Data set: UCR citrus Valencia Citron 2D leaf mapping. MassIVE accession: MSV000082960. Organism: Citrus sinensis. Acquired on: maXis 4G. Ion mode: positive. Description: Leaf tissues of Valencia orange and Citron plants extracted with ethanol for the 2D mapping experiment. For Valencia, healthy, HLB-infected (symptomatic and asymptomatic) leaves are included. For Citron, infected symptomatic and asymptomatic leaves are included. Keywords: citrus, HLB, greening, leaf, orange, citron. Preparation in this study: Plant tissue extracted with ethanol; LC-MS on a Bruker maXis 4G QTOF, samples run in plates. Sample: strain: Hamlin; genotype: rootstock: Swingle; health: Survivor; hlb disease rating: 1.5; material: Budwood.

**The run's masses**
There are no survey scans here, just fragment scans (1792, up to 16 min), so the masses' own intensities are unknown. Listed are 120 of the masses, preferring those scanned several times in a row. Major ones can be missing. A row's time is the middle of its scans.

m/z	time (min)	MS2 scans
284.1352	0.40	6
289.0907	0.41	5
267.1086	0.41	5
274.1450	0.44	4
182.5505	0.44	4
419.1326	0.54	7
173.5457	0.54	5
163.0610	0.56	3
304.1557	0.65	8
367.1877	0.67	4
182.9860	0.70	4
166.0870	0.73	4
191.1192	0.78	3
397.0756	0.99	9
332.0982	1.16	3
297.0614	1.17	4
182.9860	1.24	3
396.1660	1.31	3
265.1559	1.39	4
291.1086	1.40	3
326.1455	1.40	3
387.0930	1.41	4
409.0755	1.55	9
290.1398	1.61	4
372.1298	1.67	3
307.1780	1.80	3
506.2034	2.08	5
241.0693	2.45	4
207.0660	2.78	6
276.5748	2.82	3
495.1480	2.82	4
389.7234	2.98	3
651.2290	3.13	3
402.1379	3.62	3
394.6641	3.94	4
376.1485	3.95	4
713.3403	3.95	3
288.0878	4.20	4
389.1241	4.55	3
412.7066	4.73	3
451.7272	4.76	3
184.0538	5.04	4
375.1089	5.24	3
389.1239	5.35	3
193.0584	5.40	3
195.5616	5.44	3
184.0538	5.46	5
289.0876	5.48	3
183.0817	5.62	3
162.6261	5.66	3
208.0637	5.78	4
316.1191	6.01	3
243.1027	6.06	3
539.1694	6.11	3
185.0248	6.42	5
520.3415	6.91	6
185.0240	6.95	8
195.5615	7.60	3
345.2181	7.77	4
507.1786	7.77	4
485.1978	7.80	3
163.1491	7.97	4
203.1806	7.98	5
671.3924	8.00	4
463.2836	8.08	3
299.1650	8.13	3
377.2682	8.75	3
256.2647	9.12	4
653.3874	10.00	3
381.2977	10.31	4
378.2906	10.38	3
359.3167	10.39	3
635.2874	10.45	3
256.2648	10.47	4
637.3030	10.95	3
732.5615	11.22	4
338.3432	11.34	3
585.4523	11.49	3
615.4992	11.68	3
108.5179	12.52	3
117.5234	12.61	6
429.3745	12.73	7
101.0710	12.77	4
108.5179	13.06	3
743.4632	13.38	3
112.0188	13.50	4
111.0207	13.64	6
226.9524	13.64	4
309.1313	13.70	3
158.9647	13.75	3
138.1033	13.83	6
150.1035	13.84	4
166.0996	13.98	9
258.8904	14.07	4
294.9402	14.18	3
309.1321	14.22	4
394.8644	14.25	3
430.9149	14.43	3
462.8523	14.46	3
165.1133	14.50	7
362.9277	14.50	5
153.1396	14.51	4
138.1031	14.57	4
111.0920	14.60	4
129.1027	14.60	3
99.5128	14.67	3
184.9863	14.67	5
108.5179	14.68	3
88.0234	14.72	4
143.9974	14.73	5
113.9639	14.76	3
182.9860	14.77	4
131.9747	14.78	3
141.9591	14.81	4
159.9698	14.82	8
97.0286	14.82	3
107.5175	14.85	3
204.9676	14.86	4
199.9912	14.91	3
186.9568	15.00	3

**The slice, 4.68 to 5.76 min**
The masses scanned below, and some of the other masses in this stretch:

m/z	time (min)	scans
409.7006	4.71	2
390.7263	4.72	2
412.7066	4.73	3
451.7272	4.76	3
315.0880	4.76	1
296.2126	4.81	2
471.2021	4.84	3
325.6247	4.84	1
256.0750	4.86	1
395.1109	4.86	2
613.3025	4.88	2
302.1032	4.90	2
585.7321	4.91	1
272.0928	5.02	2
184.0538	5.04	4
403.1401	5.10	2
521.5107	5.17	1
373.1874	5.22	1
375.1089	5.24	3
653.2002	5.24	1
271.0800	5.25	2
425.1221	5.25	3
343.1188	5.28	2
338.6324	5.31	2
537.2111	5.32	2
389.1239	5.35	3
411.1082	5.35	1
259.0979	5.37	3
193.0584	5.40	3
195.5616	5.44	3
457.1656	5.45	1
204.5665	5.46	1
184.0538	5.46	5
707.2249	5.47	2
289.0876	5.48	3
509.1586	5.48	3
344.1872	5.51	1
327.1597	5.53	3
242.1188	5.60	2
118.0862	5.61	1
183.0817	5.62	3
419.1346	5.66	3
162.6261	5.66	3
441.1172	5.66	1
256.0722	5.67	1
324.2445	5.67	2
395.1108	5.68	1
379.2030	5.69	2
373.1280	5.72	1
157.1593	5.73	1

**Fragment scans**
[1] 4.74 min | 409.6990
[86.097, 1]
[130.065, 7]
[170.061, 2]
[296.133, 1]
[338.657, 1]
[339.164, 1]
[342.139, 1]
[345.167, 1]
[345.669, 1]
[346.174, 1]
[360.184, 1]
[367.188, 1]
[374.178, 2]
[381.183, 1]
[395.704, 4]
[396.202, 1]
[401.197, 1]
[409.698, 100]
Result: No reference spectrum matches. No confident formula. Small ions: 130.065 C9H8N+, 86.097 C5H12N+. Possible markers: 130.065 (indole methylene).

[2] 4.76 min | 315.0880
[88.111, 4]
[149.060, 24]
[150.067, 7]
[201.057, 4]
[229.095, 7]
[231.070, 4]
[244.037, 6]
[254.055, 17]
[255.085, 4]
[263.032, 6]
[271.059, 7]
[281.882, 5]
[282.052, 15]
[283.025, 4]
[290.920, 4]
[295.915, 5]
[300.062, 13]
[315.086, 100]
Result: Tentative composition C17H15O6+. Confidence 0.68.

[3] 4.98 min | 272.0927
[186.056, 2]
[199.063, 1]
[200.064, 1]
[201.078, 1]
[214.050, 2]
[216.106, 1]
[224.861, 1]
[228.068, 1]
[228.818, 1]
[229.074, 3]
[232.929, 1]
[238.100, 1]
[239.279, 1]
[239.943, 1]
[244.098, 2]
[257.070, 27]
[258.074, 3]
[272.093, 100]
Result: C15H14NO4+; most likely C15H13NO4 as [M+H]+. No structure assigned. Confidence 0.95.

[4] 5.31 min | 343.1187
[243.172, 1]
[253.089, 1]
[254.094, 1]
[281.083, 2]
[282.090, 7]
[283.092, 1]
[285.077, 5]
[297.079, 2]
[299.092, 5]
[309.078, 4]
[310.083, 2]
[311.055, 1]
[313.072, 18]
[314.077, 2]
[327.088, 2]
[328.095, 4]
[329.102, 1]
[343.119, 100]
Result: Putatively Scutellarein tetramethyl ether (C19H18O6, [M+H]+): COc1ccc(-c2cc(=O)c3c(OC)c(OC)c(OC)cc3o2)cc1 Isomers are not excluded. (Phenylpropanoids and polyketides / Flavonoids)

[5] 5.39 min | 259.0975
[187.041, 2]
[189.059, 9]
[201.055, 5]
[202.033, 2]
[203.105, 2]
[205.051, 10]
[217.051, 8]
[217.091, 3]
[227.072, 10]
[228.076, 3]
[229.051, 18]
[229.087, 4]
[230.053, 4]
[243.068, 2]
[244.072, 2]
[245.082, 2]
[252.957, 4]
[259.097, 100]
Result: Ion formula C15H15O4+; adduct and structure open. A better scan would help confirm this.

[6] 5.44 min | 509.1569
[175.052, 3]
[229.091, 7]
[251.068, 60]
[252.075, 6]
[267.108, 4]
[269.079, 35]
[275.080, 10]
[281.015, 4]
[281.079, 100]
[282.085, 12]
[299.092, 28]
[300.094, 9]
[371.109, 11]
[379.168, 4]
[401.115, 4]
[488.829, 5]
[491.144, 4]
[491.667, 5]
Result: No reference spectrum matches. Tentative formulas, best first: C26H25N2O9+, score 0.12; C23H29N2O9S+, score 0.08.

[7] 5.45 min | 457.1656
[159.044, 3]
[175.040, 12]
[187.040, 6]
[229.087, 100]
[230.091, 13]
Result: Tentative composition C28H25O6+. Another ion of the same compound would help confirm this. Confidence 0.73.

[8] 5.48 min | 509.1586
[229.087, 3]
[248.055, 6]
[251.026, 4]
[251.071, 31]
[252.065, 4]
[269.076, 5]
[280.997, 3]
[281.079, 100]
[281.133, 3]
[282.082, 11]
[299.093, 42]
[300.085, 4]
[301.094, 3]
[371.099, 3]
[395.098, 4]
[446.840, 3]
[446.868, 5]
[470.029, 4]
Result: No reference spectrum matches. Tentative formulas, best first: C19H29N2O14+, score 0.09.

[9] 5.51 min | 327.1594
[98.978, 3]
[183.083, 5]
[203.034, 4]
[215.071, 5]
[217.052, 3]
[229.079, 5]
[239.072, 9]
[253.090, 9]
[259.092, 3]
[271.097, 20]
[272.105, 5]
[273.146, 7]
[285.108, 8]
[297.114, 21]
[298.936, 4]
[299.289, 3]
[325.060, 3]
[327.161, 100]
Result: Peaks explained: 297.114 C18H17O4+, 273.146 C17H21O3+, 271.097 C16H15O4+. C20H23O4+; most likely C20H22O4 as [M+H]+. No structure assigned.

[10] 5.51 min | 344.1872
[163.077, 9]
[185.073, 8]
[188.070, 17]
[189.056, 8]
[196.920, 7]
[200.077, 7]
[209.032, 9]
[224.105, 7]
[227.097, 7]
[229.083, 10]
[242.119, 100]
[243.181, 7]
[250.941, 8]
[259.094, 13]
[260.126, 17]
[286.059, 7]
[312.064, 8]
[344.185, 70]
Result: Tentative composition C20H26NO4+. Confidence 0.63.

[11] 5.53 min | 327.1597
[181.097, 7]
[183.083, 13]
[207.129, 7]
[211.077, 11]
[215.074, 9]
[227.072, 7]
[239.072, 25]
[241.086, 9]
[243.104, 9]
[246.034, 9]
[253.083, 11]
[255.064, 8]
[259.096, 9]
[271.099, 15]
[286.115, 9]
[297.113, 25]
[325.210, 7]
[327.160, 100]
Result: Peaks explained: 297.113 C18H17O4+, 259.096 C15H15O4+, 243.104 C15H15O3+, 239.072 C15H11O3+. C20H23O4+; most likely C20H22O4 as [M+H]+. No structure assigned.

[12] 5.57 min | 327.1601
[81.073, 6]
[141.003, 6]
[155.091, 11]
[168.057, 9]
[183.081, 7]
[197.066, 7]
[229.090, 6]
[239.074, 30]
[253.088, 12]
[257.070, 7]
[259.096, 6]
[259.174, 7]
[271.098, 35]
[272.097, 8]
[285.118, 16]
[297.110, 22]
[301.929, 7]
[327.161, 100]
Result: Tentative composition C20H23O4+.

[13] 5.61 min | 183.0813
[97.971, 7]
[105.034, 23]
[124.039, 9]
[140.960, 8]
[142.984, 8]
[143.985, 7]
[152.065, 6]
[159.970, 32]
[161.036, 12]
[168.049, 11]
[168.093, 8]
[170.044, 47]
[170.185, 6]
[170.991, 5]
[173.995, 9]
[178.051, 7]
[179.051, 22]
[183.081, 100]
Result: Ion formula C13H11O+; adduct and structure open. A better scan would help confirm this. Some main peaks are unassigned, so the spectrum may be mixed.

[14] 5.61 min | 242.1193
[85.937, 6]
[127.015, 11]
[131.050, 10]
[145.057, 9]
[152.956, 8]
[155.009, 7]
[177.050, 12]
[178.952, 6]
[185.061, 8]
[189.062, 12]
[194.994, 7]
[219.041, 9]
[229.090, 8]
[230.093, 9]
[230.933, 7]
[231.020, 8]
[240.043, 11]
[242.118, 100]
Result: Ion formula C15H16NO2+; adduct and structure open. A better scan would help confirm this.

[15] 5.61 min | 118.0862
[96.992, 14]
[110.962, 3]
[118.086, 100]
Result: Ion formula C5H12NO2+; adduct and structure open.

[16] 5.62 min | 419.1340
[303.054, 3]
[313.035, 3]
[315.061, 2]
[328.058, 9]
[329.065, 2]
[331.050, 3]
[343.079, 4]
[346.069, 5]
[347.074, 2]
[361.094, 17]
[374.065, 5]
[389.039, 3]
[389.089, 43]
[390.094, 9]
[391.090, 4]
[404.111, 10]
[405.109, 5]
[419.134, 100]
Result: [M+H]+ of C21H22O9; a weak lead is 7-Hydroxy-3,3',4',5,6,8-hexamethoxyflavone, COc1ccc(-c2oc3c(OC)c(O)c(OC)c(OC)c3c(=O)c2OC)cc1OC or something close to it. Confidence 0.52. Likely class: Flavonoids.

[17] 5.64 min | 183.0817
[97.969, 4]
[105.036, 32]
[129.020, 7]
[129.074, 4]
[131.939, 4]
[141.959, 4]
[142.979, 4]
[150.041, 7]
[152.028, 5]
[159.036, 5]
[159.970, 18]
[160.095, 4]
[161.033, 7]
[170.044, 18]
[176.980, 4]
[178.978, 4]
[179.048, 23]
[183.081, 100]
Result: Ion formula C13H11O+; adduct and structure open. A better scan would help confirm this.

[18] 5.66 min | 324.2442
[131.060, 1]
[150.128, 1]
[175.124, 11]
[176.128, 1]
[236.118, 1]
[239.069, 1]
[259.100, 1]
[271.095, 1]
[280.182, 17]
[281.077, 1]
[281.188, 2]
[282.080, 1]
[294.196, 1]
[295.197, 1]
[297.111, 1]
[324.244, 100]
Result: [M+H]+ of C21H29N3, probably 4-[4-(diethylamino)benzenecarboximidoyl]-N,N-diethylaniline, CCN(CC)c1ccc(C(=N)c2ccc(N(CC)CC)cc2)cc1. Confidence 0.70. Likely class: Benzene and substituted derivatives.
Ranked candidates for C21H29N3 [M+H]+:
4-[4-(diethylamino)benzenecarboximidoyl]-N,N-diethylaniline, CCN(CC)c1ccc(C(=N)c2ccc(N(CC)CC)cc2)cc1 (0.70)
4-[[4-(diethylamino)phenyl]iminomethyl]-N,N-diethylaniline, CCN(CC)c1ccc(C=Nc2ccc(N(CC)CC)cc2)cc1 (0.03)
other (0.27)

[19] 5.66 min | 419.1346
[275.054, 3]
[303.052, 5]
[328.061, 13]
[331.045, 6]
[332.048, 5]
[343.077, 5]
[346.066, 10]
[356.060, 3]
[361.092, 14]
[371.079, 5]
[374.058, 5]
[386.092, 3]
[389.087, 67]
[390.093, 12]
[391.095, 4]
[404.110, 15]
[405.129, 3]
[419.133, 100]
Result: [M+H]+ of C21H22O9; a weak lead is 7-Hydroxy-3,3',4',5,6,8-hexamethoxyflavone, COc1ccc(-c2oc3c(OC)c(O)c(OC)c(OC)c3c(=O)c2OC)cc1OC or something close to it. Confidence 0.53. Likely class: Flavonoids.

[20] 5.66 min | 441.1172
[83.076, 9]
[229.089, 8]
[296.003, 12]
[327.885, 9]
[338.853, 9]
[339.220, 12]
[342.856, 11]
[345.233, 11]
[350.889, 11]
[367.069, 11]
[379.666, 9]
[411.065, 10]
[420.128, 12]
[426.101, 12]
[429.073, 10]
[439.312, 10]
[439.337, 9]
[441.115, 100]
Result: Comes out with scan 16, and the two masses fit one molecule, C21H22O9, as [M+H]+ there and [M+Na]+ here. The ion is then C21H22NaO9+.

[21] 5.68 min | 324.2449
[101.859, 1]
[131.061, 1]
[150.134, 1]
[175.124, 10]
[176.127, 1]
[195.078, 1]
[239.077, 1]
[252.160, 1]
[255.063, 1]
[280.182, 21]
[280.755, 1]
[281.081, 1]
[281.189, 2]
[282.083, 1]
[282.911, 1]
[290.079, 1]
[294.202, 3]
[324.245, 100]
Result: Tentatively 4-[4-(diethylamino)benzenecarboximidoyl]-N,N-diethylaniline, CCN(CC)c1ccc(C(=N)c2ccc(N(CC)CC)cc2)cc1 (C21H29N3, [M+H]+). Confidence 0.67. Likely class: Benzene and substituted derivatives.
Ranked candidates for C21H29N3 [M+H]+:
4-[4-(diethylamino)benzenecarboximidoyl]-N,N-diethylaniline, CCN(CC)c1ccc(C(=N)c2ccc(N(CC)CC)cc2)cc1 (0.67)
4-[[4-(diethylamino)phenyl]iminomethyl]-N,N-diethylaniline, CCN(CC)c1ccc(C=Nc2ccc(N(CC)CC)cc2)cc1 (0.03)
other (0.30)

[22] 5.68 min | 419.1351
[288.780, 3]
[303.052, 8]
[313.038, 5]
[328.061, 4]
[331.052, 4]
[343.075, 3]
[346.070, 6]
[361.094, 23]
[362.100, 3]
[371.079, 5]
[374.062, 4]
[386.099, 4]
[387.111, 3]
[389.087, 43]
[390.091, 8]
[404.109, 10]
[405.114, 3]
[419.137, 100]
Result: [M+H]+ of C21H22O9; probably COc1ccc(-c2oc3c(OC)c(OC)c(OC)c(O)c3c(=O)c2OC)cc1OC or a near isomer. Confidence 0.73.

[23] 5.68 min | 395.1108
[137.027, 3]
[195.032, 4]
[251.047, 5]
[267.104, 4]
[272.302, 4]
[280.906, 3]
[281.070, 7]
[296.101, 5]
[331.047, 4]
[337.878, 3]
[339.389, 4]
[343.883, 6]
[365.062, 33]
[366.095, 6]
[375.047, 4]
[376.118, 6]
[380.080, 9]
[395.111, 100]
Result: Tentative composition C20H20NaO7+.

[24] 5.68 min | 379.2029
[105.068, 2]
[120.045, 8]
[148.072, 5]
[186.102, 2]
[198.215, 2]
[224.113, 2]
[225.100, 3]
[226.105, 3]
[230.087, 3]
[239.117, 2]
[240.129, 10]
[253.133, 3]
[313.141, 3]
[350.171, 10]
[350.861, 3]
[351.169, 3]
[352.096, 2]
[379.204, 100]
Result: Tentative composition C23H27N2O3+. A better scan would help confirm this.

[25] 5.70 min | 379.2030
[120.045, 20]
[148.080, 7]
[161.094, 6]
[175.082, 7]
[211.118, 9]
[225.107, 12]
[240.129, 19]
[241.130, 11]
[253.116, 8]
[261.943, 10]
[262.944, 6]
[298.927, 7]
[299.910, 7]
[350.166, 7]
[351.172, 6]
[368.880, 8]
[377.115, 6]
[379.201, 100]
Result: Tentative composition C23H27N2O3+. A better scan would help confirm this.

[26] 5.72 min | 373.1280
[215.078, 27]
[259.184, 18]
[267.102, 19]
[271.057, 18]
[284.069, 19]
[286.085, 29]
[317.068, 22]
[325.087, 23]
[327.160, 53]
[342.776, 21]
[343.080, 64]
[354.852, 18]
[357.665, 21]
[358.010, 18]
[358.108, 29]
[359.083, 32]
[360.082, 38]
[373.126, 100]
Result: Ion formula C20H21O7+; adduct and structure open. A better scan would help confirm this. Some main peaks are unassigned, so the spectrum may be mixed.

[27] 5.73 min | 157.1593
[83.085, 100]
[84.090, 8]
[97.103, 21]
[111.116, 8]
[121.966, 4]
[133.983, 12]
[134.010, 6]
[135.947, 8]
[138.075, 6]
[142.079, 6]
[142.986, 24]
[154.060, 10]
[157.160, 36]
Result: [M+H]+ of C10H20O; a weak lead is Menthol(-), CC1CCC(C(C)C)C(O)C1 or something close to it. A better scan would help confirm this. Confidence 0.59.
Ranked candidates for C10H20O [M+H]+:
Menthol(-), CC1CCC(C(C)C)C(O)C1 (0.39)
Carvomenthol, CC(C)C1CCC(C)C(O)C1 (0.15)
3-[(3R)-3-methylcyclopentyl]butan-2-ol, CC1CCC(C(C)C(C)O)C1 (0.03)
other (0.43)

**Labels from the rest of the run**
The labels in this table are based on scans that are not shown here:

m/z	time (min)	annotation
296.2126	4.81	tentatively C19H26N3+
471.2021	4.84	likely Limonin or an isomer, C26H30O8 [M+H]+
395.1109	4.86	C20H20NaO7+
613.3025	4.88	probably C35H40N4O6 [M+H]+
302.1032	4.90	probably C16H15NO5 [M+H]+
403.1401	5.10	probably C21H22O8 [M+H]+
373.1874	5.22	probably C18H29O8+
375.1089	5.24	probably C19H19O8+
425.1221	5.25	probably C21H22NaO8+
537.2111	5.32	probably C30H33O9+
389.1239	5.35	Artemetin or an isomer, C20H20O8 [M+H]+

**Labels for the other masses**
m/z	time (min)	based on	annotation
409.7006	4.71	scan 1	no label
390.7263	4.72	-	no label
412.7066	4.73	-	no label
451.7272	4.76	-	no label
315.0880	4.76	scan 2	tentatively C17H15O6+
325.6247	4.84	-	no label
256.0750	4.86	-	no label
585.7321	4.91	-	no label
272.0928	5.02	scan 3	probably C15H13NO4 [M+H]+
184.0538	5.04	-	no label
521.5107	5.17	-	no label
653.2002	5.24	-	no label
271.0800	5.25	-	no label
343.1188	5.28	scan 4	putatively Scutellarein tetramethyl ether, C19H18O6 [M+H]+
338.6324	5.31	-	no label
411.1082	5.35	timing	probably [M+Na]+ of the molecule that gives 389.1239 (Artemetin or an isomer)
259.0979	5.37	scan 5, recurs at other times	probably C15H15O4+ (perhaps background, or a peak's tail)
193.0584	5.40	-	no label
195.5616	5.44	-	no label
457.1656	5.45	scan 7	tentatively C28H25O6+
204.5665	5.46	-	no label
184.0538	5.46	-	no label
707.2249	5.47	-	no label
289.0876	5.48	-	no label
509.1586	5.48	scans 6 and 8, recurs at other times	no label (perhaps background, or a peak's tail)
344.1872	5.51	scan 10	tentatively C20H26NO4+
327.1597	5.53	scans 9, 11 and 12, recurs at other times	probably C20H22O4 [M+H]+ (perhaps background, or a peak's tail)
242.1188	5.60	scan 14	probably C15H16NO2+
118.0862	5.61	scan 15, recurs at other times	probably C5H12NO2+ (perhaps background, or a peak's tail)
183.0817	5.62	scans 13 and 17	probably C13H11O+ (the spectrum may be mixed)
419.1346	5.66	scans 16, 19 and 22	likely COc1ccc(-c2oc3c(OC)c(OC)c(OC)c(O)c3c(=O)c2OC)cc1OC or an isomer, C21H22O9 [M+H]+
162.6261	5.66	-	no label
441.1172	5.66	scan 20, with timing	probably [M+Na]+ of the molecule that gives 419.1346 (C21H22O9)
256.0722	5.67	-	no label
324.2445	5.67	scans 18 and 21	likely 4-[4-(diethylamino)benzenecarboximidoyl]-N,N-diethylaniline, C21H29N3 [M+H]+, usually a lab contaminant
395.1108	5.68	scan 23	tentatively C20H20NaO7+
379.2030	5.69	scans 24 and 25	tentatively C23H27N2O3+
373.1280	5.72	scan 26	probably C20H21O7+ (the spectrum may be mixed)
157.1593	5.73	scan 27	tentatively Menthol(-) or an isomer, C10H20O [M+H]+

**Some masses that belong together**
- At 5.35 min, 2 masses probably come from one molecule, Artemetin or an isomer (C20H20O8): 389.1239 [M+H]+ and 411.1082 [M+Na]+.
- At 5.66 min, 2 masses probably come from one molecule, likely COc1ccc(-c2oc3c(OC)c(OC)c(OC)c(O)c3c(=O)c2OC)cc1OC or an isomer (C21H22O9): 419.1346 [M+H]+ and 441.1172 [M+Na]+.